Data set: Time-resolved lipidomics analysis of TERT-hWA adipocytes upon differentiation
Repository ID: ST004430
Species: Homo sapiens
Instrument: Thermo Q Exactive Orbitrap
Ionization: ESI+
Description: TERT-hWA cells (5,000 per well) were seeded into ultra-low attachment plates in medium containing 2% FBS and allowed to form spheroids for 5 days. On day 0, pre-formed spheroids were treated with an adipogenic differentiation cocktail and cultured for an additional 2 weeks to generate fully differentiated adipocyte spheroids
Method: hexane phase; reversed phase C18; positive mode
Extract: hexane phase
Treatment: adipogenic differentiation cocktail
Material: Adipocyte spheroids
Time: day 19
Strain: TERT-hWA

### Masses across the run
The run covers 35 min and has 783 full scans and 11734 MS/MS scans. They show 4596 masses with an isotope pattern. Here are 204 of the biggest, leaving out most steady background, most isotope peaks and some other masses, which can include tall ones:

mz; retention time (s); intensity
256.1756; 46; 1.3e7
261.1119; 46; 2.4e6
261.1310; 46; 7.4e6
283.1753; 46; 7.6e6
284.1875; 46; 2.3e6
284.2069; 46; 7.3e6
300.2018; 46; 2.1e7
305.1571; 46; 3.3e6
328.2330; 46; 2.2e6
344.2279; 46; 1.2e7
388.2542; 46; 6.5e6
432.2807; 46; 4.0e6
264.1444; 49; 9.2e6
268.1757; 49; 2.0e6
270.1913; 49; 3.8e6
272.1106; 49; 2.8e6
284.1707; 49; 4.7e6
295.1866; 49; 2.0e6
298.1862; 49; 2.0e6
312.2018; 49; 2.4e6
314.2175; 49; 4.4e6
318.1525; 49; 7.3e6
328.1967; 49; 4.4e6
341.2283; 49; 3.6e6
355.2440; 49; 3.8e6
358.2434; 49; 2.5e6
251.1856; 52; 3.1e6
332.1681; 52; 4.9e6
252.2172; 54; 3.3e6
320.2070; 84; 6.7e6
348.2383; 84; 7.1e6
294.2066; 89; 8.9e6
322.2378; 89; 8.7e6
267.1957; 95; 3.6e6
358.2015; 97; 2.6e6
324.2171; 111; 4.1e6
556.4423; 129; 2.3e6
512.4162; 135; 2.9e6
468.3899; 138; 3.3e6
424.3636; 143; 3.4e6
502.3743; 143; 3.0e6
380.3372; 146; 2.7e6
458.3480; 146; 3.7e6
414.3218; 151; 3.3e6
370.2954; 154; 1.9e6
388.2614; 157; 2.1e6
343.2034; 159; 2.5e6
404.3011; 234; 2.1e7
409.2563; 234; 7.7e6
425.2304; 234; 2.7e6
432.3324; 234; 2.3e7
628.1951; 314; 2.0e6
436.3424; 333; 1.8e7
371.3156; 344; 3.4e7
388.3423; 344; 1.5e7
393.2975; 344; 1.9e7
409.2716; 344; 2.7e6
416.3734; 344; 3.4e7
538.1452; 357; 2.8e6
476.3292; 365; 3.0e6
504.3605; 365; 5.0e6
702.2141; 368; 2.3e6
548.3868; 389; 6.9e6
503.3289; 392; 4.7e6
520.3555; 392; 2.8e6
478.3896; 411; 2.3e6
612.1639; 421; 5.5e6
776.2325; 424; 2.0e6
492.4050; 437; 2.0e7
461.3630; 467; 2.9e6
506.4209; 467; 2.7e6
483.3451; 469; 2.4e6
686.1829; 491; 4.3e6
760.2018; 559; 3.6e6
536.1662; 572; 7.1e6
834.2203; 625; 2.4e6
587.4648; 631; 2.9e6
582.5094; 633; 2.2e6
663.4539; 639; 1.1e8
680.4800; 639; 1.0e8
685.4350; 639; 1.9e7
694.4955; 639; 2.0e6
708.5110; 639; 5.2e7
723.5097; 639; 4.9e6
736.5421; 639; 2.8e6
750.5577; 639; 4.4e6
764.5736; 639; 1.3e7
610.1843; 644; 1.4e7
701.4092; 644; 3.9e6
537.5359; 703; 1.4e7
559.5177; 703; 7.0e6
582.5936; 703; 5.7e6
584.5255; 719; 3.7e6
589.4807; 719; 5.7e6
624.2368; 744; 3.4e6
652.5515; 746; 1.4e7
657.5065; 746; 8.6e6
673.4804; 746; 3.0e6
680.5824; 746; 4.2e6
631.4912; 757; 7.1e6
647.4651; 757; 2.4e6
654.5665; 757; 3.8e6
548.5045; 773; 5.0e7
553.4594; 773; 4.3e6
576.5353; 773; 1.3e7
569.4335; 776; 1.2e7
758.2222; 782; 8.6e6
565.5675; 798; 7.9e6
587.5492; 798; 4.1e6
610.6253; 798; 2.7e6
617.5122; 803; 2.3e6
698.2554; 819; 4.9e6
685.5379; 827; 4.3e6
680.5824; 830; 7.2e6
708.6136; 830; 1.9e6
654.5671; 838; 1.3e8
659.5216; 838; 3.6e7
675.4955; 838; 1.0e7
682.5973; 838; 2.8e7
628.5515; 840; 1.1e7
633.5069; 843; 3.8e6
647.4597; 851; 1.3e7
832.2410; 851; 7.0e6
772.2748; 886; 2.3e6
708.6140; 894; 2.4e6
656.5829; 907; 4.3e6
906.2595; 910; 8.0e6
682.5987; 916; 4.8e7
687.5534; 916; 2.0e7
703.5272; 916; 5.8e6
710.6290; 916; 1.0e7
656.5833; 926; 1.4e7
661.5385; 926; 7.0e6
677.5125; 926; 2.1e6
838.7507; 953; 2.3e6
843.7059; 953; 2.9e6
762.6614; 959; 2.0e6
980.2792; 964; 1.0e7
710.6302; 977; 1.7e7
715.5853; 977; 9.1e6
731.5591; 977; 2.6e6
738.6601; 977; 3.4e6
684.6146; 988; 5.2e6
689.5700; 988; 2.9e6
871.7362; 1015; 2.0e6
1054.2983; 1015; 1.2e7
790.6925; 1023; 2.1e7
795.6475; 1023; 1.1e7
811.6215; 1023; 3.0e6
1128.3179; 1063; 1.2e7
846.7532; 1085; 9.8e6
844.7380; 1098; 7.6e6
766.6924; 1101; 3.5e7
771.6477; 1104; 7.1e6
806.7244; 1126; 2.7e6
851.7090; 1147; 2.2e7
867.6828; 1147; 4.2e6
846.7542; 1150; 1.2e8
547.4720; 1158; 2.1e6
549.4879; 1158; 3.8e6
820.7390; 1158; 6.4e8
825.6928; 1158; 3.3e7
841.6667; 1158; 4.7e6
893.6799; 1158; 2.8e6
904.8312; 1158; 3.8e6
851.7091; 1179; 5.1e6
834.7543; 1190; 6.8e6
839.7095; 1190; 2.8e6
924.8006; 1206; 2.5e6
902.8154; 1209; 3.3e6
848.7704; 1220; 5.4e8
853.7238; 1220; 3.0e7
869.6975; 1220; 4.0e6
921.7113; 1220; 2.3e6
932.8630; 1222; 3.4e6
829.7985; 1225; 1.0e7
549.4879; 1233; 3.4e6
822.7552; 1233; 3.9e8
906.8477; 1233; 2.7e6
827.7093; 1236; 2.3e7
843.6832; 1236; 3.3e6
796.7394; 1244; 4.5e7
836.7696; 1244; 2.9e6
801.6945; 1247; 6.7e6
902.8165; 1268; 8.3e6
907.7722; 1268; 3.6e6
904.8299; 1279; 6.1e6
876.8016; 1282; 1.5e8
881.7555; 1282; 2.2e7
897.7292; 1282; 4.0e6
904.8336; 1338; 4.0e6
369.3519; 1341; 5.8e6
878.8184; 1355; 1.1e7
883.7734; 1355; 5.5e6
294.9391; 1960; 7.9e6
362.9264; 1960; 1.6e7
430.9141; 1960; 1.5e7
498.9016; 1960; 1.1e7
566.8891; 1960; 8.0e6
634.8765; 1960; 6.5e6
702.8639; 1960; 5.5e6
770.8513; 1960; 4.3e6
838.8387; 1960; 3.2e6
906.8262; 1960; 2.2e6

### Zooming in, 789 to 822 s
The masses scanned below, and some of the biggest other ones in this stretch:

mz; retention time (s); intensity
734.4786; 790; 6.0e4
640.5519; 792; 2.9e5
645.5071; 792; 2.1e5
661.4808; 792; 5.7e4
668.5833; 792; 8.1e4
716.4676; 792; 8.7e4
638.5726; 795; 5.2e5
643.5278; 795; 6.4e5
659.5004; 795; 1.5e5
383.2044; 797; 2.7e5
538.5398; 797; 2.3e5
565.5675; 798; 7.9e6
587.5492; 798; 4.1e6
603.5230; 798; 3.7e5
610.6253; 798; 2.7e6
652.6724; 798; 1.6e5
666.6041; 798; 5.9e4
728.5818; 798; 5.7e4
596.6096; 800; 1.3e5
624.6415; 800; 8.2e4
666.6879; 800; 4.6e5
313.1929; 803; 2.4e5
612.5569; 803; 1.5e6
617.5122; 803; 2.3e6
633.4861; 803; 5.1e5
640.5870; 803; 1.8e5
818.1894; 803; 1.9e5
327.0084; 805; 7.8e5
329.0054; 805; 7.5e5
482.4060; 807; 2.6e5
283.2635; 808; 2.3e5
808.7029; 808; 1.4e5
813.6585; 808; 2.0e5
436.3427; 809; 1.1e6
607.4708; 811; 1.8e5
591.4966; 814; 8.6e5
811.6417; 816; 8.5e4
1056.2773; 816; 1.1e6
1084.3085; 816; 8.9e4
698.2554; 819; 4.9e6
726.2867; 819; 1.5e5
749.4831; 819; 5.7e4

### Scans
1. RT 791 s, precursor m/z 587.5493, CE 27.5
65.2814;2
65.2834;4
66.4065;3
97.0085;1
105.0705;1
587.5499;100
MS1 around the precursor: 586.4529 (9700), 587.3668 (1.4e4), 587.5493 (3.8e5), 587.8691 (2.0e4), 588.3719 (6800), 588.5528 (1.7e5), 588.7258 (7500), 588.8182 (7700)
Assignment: Ion formula C36H72N2NaO2+; adduct and structure open. Another ion of the same compound would help confirm this.

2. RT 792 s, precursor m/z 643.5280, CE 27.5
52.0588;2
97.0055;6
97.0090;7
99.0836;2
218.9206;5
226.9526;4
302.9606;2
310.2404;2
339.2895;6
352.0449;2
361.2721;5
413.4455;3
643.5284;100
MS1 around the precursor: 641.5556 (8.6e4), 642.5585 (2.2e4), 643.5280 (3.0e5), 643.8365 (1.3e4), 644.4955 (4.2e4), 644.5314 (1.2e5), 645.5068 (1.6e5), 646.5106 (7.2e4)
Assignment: Ion formula C39H72NaO5+; adduct and structure open. Another ion of the same compound would help confirm this.

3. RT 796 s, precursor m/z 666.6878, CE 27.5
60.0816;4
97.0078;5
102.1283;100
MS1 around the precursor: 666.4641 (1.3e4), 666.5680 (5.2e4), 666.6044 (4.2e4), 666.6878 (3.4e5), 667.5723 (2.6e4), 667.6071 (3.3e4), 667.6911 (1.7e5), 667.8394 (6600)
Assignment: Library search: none. Formula candidates: C42H88N3O2+ 0.25. Fragments with one fitting formula: 102.1283 C6H16N+.

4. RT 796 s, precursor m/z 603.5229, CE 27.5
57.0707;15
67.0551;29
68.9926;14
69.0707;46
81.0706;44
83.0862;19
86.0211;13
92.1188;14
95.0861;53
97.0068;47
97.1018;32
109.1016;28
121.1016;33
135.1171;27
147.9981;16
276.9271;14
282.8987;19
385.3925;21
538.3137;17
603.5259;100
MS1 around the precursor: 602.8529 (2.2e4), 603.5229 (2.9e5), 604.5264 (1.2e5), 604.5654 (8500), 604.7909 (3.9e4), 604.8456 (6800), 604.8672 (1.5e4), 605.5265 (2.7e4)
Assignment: Comes out with scan 1, and together they fit one molecule, C36H72N2O2, as [M+Na]+ there and [M+K]+ here. Tentatively N-[2-(hexadecanoylamino)ethyl]octadecanamide, CCCCCCCCCCCCCCCCCC(=O)NCCNC(=O)CCCCCCCCCCCCCCC or a related isomer (C36H72N2O2, [M+K]+). Another ion of the same compound would help confirm this. Estimated probability 0.55.
Peak assignments: 57.0707 = C4H9+; 67.0551 = C5H7+; 69.0707 = C5H9+; 81.0706 = C6H9+; 83.0862 = C6H11+; 95.0861 = C7H11+; 97.1018 = C7H13+; 109.1016 = C8H13+; 121.1016 = C9H13+; 135.1171 = C10H15+; 603.5259 = C36H72KN2O2+ precursor

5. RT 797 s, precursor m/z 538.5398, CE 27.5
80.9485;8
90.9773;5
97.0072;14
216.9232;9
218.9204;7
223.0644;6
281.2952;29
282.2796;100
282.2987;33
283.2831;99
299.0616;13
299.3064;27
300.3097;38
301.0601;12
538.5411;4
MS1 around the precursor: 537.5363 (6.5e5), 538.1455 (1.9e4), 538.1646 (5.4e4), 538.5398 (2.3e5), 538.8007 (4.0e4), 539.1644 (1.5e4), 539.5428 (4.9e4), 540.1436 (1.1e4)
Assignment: Ion formula C34H69N2O2+; adduct and structure open. The selected precursor is its M+1 isotope peak.

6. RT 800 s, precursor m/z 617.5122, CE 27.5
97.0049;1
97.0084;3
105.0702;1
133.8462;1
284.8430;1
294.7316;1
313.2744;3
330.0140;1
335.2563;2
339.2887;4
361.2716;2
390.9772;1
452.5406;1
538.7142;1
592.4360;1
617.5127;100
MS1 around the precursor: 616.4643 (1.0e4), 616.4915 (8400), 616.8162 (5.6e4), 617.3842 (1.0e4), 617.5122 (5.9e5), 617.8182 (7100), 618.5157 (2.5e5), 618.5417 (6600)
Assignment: Ion formula probably C37H70NaO5+.
Peak assignments: 105.0702 = C8H9+; 313.2744 = C19H37O3+; 335.2563 = C19H36NaO3+; 339.2887 = C19H40NaO3+; 361.2716 = C21H38NaO3+; 617.5127 = C37H70NaO5+ precursor

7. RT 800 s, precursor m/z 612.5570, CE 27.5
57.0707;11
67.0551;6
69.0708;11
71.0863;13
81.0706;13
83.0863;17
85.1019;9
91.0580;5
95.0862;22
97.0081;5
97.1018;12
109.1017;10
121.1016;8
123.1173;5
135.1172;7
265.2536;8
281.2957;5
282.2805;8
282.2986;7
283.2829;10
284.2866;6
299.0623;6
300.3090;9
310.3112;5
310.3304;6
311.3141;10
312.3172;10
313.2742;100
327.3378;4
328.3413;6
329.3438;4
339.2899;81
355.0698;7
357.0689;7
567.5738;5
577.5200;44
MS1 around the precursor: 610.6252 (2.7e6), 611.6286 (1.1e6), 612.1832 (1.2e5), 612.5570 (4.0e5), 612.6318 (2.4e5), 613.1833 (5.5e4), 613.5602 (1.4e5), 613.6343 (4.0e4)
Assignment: Appears at about the same time as scan 6, and together they fit one molecule, C37H70O5, as [M+Na]+ there and [M+NH4]+ here. Lipid: DG 16:0_18:1 (C37H70O5, [M+NH4]+). Chain lengths come from the fragments; sn-positions and double-bond positions are open.
Peak assignments: 57.0707 = C4H9+; 67.0551 = C5H7+; 69.0708 = C5H9+; 71.0863 = C5H11+; 81.0706 = C6H9+; 83.0863 = C6H11+; 85.1019 = C6H13+; 95.0862 = C7H11+; 97.1018 = C7H13+; 109.1017 = C8H13+; 121.1016 = C9H13+; 123.1173 = C9H15+; 135.1172 = C10H15+; 265.2536 = C18H33O+; 282.2805 = C18H36NO+; 310.3112 = C20H40NO+; 313.2742 = C19H37O3+; 329.3438 = C21H45O2+; 339.2899 = C21H39O3+; 577.5200 = C37H69O4+ (loss of H2O + NH3)

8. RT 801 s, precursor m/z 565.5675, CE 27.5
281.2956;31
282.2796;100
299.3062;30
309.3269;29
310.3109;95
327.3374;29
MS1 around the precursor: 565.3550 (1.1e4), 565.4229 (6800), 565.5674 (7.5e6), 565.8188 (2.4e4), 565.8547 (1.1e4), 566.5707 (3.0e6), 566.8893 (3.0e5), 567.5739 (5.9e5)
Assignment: Elutes with scan 4, and together they fit one molecule, C36H72N2O2, as [M+K]+ there and [M+H]+ here. [M+H]+ of C36H72N2O2; probably N-[2-(hexadecanoylamino)ethyl]octadecanamide, CCCCCCCCCCCCCCCCCC(=O)NCCNC(=O)CCCCCCCCCCCCCCC or a near isomer. Estimated probability 0.73. Likely class: Fatty Acyls.
Peak assignments: 281.2956 = C18H37N2+; 282.2796 = C18H36NO+; 299.3062 = C18H39N2O+; 309.3269 = C20H41N2+; 310.3109 = C20H40NO+; 327.3374 = C20H43N2O+

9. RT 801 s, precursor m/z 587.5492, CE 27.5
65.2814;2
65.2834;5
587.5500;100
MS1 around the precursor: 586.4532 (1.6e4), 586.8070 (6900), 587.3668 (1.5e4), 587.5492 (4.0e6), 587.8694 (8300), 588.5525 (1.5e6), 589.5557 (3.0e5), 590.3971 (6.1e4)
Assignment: Comes out with scan 8, and the two masses fit one molecule, C36H72N2O2, as [M+H]+ there and [M+Na]+ here. That would make the ion C36H72N2NaO2+.

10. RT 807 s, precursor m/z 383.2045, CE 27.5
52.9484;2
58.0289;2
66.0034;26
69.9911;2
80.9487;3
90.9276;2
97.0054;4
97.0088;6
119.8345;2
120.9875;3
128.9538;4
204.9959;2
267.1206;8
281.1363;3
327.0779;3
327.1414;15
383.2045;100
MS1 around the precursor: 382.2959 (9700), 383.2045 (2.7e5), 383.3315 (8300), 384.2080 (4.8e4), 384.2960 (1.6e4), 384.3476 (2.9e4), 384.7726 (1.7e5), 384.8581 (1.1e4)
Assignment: Ion formula C18H32NaO7+; adduct and structure open.

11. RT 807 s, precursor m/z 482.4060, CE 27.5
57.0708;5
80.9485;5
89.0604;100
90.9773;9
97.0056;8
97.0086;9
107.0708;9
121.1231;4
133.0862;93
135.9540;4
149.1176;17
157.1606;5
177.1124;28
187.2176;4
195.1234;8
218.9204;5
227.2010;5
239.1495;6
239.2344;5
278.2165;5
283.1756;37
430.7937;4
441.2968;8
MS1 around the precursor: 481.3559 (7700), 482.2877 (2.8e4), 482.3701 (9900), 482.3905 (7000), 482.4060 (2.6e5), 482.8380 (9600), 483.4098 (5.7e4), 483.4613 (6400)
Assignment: Ion C25H56NO7+, likely [M+NH4]+ of C25H52O7; structure open. Estimated probability 0.88. Likely class: Organooxygen compounds.
Peak assignments: 57.0708 = C4H9+; 107.0708 = C4H11O3+; 149.1176 = C7H17O3+; 195.1234 = C8H19O5+; 227.2010 = C14H27O2+; 239.1495 = C10H23O6+; 283.1756 = C12H27O7+ (loss of C13H29N)
Structure candidates for C25H52O7 [M+NH4]+, most likely first: CCCCCCCCCCCCCOCCOCCOCCOCCOCCOCCO 27%; CCCCCCCCCCCC(C)OCCOCCOCCOCCOCCOCCO (in silico) 8%; not listed 65%

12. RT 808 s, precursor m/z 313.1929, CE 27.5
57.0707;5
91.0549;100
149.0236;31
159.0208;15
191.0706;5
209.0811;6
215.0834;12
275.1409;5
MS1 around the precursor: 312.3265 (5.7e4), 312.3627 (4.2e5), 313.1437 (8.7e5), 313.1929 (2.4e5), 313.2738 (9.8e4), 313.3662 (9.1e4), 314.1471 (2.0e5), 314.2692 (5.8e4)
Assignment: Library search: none. Formula candidates: C17H30O3P+ 0.32. Fragments with one fitting formula: 91.0549 C7H7+. Often a marker: 91.0549 (benzyl or tropylium); isomers are possible. The spectrum may be mixed.

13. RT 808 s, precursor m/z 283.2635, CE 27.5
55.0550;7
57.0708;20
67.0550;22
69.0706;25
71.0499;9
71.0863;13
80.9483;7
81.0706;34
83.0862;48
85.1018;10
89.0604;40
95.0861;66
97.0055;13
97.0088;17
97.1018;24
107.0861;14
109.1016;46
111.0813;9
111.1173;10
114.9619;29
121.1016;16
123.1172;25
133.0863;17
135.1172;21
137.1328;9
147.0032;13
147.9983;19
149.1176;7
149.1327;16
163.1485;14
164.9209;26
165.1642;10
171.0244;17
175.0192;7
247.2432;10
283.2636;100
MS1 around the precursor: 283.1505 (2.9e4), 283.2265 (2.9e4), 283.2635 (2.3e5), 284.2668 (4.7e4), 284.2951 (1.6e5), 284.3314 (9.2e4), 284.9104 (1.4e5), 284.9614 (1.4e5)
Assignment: Ion C18H35O2+, likely [M+H]+ of C18H34O2; structure open. Estimated probability 0.78.
Peak assignments: 55.0550 = C4H7+; 57.0708 = C4H9+; 67.0550 = C5H7+; 69.0706 = C5H9+; 71.0499 = C4H7O+; 71.0863 = C5H11+; 81.0706 = C6H9+; 83.0862 = C6H11+; 85.1018 = C6H13+ (loss of C12H22O2); 95.0861 = C7H11+ (loss of C11H24O2); 97.1018 = C7H13+ (loss of C11H22O2); 107.0861 = C8H11+; 109.1016 = C8H13+ (loss of C10H22O2); 111.0813 = C7H11O+ (loss of C11H24O); 111.1173 = C8H15+ (loss of C10H20O2); 121.1016 = C9H13+; 123.1172 = C9H15+ (loss of C9H20O2); 135.1172 = C10H15+; 137.1328 = C10H17+ (loss of C8H18O2); 149.1327 = C11H17+; 165.1642 = C12H21+ (loss of C6H14O2); 247.2432 = C18H31+ (loss of 2 H2O); 283.2636 = C18H35O2+ precursor

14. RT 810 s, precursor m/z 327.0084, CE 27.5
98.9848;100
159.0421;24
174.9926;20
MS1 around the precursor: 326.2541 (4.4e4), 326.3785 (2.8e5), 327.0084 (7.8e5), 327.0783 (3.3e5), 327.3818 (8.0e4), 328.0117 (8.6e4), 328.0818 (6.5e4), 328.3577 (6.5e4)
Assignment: Ion formula probably C9H19Cl3O4P+.

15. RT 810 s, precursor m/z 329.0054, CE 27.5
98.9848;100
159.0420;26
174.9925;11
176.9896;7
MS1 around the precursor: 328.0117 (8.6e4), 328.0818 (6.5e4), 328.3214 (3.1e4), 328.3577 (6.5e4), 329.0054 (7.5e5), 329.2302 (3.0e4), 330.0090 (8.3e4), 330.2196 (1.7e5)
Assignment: Ion formula probably C9H19Cl3O4P+. The selected precursor is its M+2 isotope peak.

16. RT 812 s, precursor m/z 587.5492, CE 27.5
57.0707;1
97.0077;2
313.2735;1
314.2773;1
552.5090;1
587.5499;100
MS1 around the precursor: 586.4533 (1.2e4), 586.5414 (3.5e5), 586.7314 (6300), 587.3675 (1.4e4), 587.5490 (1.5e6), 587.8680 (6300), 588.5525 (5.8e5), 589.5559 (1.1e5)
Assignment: Elutes with scan 8, and the two masses fit one molecule, C36H72N2O2, as [M+H]+ there and [M+Na]+ here. The ion is then C36H72N2NaO2+.

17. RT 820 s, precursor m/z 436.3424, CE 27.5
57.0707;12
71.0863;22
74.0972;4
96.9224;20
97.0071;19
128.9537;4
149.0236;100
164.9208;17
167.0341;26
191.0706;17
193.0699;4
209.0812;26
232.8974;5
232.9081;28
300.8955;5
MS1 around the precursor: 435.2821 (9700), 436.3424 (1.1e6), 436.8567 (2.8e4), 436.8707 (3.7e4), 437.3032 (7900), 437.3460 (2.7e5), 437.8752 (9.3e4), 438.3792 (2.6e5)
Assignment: Tentatively Diisononyl phthalate, CC(C)CCCCCCOC(=O)c1ccccc1C(=O)OCCCCCCC(C)C or a related isomer (C26H42O4, [M+NH4]+). Estimated probability 0.66. Likely class: Benzene and substituted derivatives.
Peak assignments: 57.0707 = C4H9+; 71.0863 = C5H11+; 149.0236 = C8H5O3+; 167.0341 = C8H7O4+; 191.0706 = C11H11O3+; 209.0812 = C11H13O4+
Structure candidates for C26H42O4 [M+NH4]+, most likely first: Diisononyl phthalate, CC(C)CCCCCCOC(=O)c1ccccc1C(=O)OCCCCCCC(C)C 26%; 3-O-pentadecyl 1-O-propyl benzene-1,3-dicarboxylate, CCCCCCCCCCCCCCCOC(=O)c1cccc(C(=O)OCCC)c1 3%; Dinonyl phthalate, CCCCCCCCCOC(=O)c1ccccc1C(=O)OCCCCCCCCC 3%; Octyl decyl phthalate, CCCCCCCCCCOC(=O)c1ccccc1C(=O)OCCCCCCCC 3%; not listed 65%

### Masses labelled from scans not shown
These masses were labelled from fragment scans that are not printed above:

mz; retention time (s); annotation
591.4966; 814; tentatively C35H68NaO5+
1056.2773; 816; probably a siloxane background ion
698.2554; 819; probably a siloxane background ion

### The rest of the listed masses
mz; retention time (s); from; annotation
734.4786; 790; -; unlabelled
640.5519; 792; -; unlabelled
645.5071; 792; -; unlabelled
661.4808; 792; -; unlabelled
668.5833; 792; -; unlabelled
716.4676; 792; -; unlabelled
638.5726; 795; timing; probably [M+NH4]+ of the molecule that gives 643.5278 (C39H72O5)
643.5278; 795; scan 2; probably C39H72NaO5+, which with 638.5726 and 659.5004 fits [M+Na]+ of C39H72O5
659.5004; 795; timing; probably [M+K]+ of the molecule that gives 643.5278 (C39H72O5)
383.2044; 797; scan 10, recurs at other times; probably C18H32NaO7+ (perhaps background, or a peak's tail)
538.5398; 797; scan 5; perhaps an isotope peak of C34H69N2O2+
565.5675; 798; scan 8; likely N-[2-(hexadecanoylamino)ethyl]octadecanamide or an isomer, C36H72N2O2 [M+H]+, usually a lab contaminant
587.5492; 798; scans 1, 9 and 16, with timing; probably [M+Na]+ of the molecule that gives 565.5675 (likely N-[2-(hexadecanoylamino)ethyl]octadecanamide or an isomer), usually a lab contaminant
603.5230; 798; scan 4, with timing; probably [M+K]+ of the molecule that gives 565.5675 (likely N-[2-(hexadecanoylamino)ethyl]octadecanamide or an isomer), usually a lab contaminant
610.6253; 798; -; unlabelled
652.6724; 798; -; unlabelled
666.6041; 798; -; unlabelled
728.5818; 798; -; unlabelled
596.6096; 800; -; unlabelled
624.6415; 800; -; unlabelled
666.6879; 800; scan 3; unlabelled
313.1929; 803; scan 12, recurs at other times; unlabelled (perhaps background, or a peak's tail)
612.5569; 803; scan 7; DG 16:0_18:1, C37H70O5 [M+NH4]+
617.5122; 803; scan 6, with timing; probably [M+Na]+ of the molecule that gives 612.5569 (DG 16:0_18:1)
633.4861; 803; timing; probably [M+K]+ of the molecule that gives 612.5569 (DG 16:0_18:1)
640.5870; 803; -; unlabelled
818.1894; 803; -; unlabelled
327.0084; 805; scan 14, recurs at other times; tentatively C9H19Cl3O4P+ (perhaps background, or a peak's tail)
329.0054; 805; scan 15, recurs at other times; perhaps an isotope peak of C9H19Cl3O4P+ (perhaps background, or a peak's tail)
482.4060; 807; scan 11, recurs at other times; probably C25H52O7 [M+NH4]+ (perhaps background, or a peak's tail)
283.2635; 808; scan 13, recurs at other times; probably C18H34O2 [M+H]+ (perhaps background, or a peak's tail)
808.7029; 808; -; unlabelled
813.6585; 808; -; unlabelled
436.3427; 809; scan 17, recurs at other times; tentatively Diisononyl phthalate or an isomer, C26H42O4 [M+NH4]+, usually a lab contaminant (perhaps background, or a peak's tail)
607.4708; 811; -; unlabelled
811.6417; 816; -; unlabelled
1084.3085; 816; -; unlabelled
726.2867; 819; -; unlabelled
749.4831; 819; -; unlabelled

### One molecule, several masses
- At 795 s, 3 masses probably come from one molecule, C39H72O5: 643.5278 [M+Na]+, 638.5726 [M+NH4]+ and 659.5004 [M+K]+.
- At 798 s, 3 masses probably come from one molecule, likely N-[2-(hexadecanoylamino)ethyl]octadecanamide or an isomer (C36H72N2O2), usually a lab contaminant: 565.5675 [M+H]+, 587.5492 [M+Na]+ and 603.5230 [M+K]+.
- At 803 s, 3 masses probably come from one molecule, DG 16:0_18:1 (C37H70O5): 612.5569 [M+NH4]+, 617.5122 [M+Na]+ and 633.4861 [M+K]+.